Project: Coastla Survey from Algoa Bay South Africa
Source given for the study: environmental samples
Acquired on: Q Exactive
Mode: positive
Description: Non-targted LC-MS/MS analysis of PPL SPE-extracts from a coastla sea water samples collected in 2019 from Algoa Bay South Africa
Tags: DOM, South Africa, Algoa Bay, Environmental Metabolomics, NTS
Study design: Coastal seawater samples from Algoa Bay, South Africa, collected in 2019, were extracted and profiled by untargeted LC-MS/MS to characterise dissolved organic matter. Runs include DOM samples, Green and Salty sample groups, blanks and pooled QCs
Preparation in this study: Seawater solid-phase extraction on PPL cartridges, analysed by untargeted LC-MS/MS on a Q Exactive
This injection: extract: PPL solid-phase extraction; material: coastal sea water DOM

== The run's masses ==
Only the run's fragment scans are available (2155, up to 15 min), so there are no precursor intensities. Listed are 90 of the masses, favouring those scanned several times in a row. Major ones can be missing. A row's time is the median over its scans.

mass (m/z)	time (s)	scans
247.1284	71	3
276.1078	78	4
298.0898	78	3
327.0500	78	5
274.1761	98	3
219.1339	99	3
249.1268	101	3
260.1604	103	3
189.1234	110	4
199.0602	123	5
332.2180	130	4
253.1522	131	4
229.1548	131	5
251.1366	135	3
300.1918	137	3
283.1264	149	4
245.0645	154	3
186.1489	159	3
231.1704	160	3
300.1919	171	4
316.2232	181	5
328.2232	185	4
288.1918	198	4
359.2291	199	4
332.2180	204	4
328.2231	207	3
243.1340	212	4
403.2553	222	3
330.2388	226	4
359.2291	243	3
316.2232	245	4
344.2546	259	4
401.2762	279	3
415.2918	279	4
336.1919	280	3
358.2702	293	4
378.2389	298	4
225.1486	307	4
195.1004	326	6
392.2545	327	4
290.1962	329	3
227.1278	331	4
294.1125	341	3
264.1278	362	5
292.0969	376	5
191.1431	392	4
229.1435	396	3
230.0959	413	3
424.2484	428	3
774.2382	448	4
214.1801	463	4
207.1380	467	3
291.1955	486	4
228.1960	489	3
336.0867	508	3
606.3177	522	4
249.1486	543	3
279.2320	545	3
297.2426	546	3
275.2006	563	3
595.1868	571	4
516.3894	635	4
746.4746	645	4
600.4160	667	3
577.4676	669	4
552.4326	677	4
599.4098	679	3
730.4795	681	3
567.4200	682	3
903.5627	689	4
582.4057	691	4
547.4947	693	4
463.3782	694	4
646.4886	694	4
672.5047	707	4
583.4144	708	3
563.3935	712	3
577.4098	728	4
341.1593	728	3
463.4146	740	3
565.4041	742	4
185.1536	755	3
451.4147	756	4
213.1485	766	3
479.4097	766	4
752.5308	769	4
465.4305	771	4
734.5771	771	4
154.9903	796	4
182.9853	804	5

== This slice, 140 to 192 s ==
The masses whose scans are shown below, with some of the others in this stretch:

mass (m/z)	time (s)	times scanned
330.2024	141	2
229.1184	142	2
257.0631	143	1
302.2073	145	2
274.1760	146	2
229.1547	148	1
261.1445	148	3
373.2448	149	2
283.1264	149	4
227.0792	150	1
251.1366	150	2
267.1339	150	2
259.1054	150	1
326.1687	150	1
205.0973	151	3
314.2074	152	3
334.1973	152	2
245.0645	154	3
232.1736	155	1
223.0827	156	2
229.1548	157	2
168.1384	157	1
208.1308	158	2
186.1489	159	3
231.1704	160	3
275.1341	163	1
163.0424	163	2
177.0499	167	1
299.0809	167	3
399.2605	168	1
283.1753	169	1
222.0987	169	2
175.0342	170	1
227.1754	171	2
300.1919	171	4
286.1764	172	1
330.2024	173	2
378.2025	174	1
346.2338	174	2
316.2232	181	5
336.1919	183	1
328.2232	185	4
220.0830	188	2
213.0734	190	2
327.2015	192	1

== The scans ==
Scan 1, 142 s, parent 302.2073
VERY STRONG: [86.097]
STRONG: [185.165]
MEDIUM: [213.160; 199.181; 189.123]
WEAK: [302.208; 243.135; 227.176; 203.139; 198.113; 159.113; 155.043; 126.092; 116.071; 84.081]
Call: C14H28N3O4+; most likely C14H27N3O4 as [M+H]+. No structure assigned. Confidence 0.99. Likely class: Polypeptides.

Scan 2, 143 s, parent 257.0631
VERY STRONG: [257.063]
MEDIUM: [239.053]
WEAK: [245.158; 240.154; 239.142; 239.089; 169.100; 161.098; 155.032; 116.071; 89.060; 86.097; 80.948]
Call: Mass differences fit H2O to 239.053. Fragments with one fitting formula: 89.060 C4H9O2+.

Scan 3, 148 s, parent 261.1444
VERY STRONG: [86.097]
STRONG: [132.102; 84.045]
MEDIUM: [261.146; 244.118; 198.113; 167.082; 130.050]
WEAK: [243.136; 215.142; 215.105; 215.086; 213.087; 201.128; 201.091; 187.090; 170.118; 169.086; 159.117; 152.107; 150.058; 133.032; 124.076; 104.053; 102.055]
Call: Neutral formula C11H20N2O5 ([M+H]+); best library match gamma-Glutamylleucine, SMILES CC(C)CC(N=C(O)CCC(N)C(=O)O)C(=O)O. A positional isomer or stereoisomer could give the same spectrum. Class: Carboxylic acids and derivatives.

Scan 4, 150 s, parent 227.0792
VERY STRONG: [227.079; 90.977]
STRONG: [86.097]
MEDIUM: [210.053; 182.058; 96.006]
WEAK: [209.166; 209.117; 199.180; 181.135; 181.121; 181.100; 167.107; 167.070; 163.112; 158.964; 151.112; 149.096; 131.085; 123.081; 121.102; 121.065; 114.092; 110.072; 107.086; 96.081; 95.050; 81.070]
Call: Mass differences fit NH3 to 210.053, CH3NO to 182.058. The ion is C11H12N2NaO2+. Another ion of the same compound would help confirm this.

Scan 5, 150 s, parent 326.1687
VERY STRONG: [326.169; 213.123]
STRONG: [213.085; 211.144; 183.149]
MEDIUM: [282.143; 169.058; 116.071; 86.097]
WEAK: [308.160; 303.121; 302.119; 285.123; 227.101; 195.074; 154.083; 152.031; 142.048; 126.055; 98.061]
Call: C13H25N3NaO5+; most likely C13H25N3O5 as [M+Na]+. No structure assigned. Another ion of the same compound would help confirm this. Confidence 0.85.

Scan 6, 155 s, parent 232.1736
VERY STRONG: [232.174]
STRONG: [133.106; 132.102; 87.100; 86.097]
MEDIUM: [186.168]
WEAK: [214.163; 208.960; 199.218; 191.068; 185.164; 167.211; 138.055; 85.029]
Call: Mass differences fit CH2O2 to 186.168. The ion is C11H23N2O3+. The selected precursor is its M+1 isotope peak.

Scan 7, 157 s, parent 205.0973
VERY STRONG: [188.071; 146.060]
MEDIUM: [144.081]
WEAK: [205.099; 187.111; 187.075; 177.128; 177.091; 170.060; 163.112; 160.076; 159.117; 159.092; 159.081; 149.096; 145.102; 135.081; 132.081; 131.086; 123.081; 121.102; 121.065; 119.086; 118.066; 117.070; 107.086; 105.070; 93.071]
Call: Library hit: Tryptophan; C11H12N2O2; [M+H]+; NC(Cc1c[nH]c2ccccc12)C(=O)O. Alternative with the same formula: O=C(O)CNCc1c[nH]c2ccccc12.

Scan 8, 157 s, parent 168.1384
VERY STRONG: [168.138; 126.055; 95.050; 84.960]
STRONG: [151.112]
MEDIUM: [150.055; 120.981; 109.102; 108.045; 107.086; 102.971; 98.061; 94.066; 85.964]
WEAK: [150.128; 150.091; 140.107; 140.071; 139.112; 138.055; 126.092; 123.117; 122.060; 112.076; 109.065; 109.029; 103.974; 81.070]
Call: Mass differences fit NH3 to 151.112. The ion is C10H18NO+.

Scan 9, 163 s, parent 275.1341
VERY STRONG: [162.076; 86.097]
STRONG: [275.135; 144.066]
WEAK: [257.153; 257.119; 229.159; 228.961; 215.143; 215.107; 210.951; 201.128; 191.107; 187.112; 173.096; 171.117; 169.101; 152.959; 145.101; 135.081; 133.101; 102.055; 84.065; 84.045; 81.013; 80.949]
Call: Fragments with one fitting formula: 144.066 C6H10NO3+, 102.055 C4H8NO2+, 86.097 C5H12N+, 84.045 C4H6NO+.

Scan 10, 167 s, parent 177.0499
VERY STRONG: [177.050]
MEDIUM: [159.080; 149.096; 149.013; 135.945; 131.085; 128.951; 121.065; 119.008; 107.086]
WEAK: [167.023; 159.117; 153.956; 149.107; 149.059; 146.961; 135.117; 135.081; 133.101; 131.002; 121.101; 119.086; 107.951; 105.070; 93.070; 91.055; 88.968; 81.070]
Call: Fragments with one fitting formula: 91.055 C7H7+.

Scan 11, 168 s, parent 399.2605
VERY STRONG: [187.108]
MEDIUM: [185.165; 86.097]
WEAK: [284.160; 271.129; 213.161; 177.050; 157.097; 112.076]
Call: C19H35N4O5+; most likely C19H34N4O5 as [M+H]+. No structure assigned. Confidence 0.82. Likely class: Polypeptides.
Structure candidates for C19H34N4O5 [M+H]+, most likely first: CCC(C)C(NC(=O)C(N)C(C)C)C(=O)N1CCCC1C(=O)NC(C)C(=O)O (in silico): 0.07; CC(C)CC(N)C(=O)NC(C(=O)N1CCCC1C(=O)NC(C)C(=O)O)C(C)C (in silico): 0.05; CCC(C)C(N)C(=O)NC(C(=O)N1CCCC1C(=O)NC(C)C(=O)O)C(C)C (in silico): 0.03; CC(C)CC(NC(=O)C(N)C(C)C)C(=O)N1CCCC1C(=O)NC(C)C(=O)O (in silico): 0.03; other: 0.82

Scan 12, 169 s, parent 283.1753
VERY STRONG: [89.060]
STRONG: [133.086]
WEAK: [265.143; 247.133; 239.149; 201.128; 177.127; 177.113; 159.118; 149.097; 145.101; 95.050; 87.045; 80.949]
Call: [M+H]+, C12H26O7, C(O)COCCOCCOCCOCCOCCO, Hexaethylene glycol [level 2]

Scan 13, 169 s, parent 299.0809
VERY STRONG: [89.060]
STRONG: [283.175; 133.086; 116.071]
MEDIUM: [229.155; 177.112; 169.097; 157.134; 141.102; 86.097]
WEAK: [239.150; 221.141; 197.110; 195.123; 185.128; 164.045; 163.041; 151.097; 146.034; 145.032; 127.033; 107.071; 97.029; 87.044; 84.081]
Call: Likely 5'-Methylthioinosine, CSCC1OC(n2cnc3c(=O)[nH]cnc32)C(O)C1O (C11H14N4O4S, [M+H]+). Confidence 0.71. Likely class: 5'-deoxyribonucleosides. A better scan would help confirm this.
Structure candidates for C11H14N4O4S [M+H]+, most likely first: 5'-Methylthioinosine, CSCC1OC(n2cnc3c(=O)[nH]cnc32)C(O)C1O: 0.71; other: 0.29

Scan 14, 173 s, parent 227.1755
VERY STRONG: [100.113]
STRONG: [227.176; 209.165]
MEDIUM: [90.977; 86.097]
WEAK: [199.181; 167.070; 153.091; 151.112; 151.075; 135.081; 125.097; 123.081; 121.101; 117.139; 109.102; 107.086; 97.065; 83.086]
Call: The ion is C12H23N2O2+. Confidence 1.00.

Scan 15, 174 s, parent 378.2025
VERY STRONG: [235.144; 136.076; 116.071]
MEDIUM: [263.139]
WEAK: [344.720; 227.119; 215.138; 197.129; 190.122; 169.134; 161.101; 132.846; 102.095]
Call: C19H28N3O5+; most likely C19H27N3O5 as [M+H]+. No structure assigned. Confidence 0.98.
Structure candidates for C19H27N3O5 [M+H]+, most likely first: Val-Tyr-Pro, CC(C)C(N)C(=O)NC(Cc1ccc(O)cc1)C(=O)N1CCCC1C(=O)O: 0.27; Tyr-Val-Pro, CC(C)C(NC(=O)C(N)Cc1ccc(O)cc1)C(=O)N1CCCC1C(=O)O: 0.20; other: 0.53

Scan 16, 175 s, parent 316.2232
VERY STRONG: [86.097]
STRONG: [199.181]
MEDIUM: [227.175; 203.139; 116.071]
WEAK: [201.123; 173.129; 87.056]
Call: C15H30N3O4+; most likely C15H29N3O4 as [M+H]+. No structure assigned. Confidence 0.99.

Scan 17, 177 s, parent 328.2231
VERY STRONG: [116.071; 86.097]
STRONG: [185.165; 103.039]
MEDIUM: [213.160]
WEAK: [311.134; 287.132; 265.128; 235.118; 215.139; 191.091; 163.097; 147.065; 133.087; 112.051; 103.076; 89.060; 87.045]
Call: [M+H]+ of C16H29N3O4; a weak lead is Ile-Val-Pro, CCC(C)C(N)C(=O)NC(C(=O)N1CCCC1C(=O)O)C(C)C or something close to it. Confidence 0.51.

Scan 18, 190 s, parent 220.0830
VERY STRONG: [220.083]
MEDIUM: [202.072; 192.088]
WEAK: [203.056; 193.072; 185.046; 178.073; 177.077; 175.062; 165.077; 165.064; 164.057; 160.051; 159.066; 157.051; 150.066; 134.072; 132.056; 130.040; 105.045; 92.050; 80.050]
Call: Level 2: C9H9N5O2 | [M+H]+ | CCC(=O)c1cnc2[nH]c(N)nc(=O)c2n1

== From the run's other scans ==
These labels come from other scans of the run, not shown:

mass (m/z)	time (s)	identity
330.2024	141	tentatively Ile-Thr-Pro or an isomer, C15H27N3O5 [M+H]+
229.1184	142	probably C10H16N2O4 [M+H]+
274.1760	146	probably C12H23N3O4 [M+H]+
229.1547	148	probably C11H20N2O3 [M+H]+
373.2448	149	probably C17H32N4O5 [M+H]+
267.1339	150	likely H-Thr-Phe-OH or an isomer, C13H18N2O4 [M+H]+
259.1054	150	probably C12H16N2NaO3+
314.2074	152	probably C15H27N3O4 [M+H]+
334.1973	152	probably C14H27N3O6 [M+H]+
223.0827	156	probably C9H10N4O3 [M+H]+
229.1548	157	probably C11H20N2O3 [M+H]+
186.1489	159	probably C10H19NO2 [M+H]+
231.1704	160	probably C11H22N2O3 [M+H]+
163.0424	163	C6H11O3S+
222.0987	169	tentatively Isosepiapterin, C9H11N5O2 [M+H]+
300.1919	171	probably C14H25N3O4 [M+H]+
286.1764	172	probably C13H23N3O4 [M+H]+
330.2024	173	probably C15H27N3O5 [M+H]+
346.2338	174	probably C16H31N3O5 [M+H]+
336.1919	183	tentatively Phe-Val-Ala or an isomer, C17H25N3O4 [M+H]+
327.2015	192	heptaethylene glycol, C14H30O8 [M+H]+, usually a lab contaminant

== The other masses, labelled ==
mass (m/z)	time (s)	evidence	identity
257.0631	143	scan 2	no label
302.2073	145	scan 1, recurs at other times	probably C14H27N3O4 [M+H]+ (perhaps background, or a peak's tail)
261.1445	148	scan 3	putatively gamma-Glutamylleucine or an isomer, C11H20N2O5 [M+H]+
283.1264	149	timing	probably [M+Na]+ of the molecule that gives 261.1445 (putatively gamma-Glutamylleucine or an isomer)
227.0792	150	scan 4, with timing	probably [M+Na]+ of the molecule that gives 205.0973 (putatively Tryptophan or an isomer)
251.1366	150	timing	probably [M+Na]+ of the molecule that gives 229.1547 (C11H20N2O3)
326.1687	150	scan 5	probably C13H25N3O5 [M+Na]+
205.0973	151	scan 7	putatively Tryptophan or an isomer, C11H12N2O2 [M+H]+
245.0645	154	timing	probably [M+Na]+ of the molecule that gives 223.0827 (C9H10N4O3)
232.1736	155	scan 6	perhaps an isotope peak of C11H23N2O3+
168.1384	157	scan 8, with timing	probably [M+H-H2O]+ of the molecule that gives 186.1489 (C10H19NO2)
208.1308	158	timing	probably [M+Na]+ of the molecule that gives 186.1489 (C10H19NO2)
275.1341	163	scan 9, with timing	probably [M+2Na-H]+ of the molecule that gives 231.1704 (C11H22N2O3)
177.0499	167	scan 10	no label
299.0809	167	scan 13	likely 5'-Methylthioinosine, C11H14N4O4S [M+H]+
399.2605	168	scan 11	probably C19H34N4O5 [M+H]+
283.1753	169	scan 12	putatively Hexaethylene glycol, C12H26O7 [M+H]+, usually a lab contaminant
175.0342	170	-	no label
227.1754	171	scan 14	C12H23N2O2+
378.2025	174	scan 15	probably C19H27N3O5 [M+H]+
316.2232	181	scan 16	probably C15H29N3O4 [M+H]+
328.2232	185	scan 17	tentatively Ile-Val-Pro or an isomer, C16H29N3O4 [M+H]+
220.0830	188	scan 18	putatively CCC(=O)c1cnc2[nH]c(N)nc(=O)c2n1, C9H9N5O2 [M+H]+
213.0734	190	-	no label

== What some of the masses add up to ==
- At 148 s, 2 masses probably come from one molecule, C11H20N2O3: 229.1547 [M+H]+ and 251.1366 [M+Na]+.
- At 148 s, 2 masses probably come from one molecule, putatively gamma-Glutamylleucine or an isomer (C11H20N2O5): 261.1445 [M+H]+ and 283.1264 [M+Na]+.
- At 151 s, 2 masses probably come from one molecule, putatively Tryptophan or an isomer (C11H12N2O2): 205.0973 [M+H]+ and 227.0792 [M+Na]+.
- At 156 s, 2 masses probably come from one molecule, C9H10N4O3: 223.0827 [M+H]+ and 245.0645 [M+Na]+.
- At 159 s, 3 masses probably come from one molecule, C10H19NO2: 186.1489 [M+H]+, 208.1308 [M+Na]+ and 168.1384 [M+H-H2O]+.
- At 160 s, 2 masses probably come from one molecule, C11H22N2O3: 231.1704 [M+H]+ and 275.1341 [M+2Na-H]+.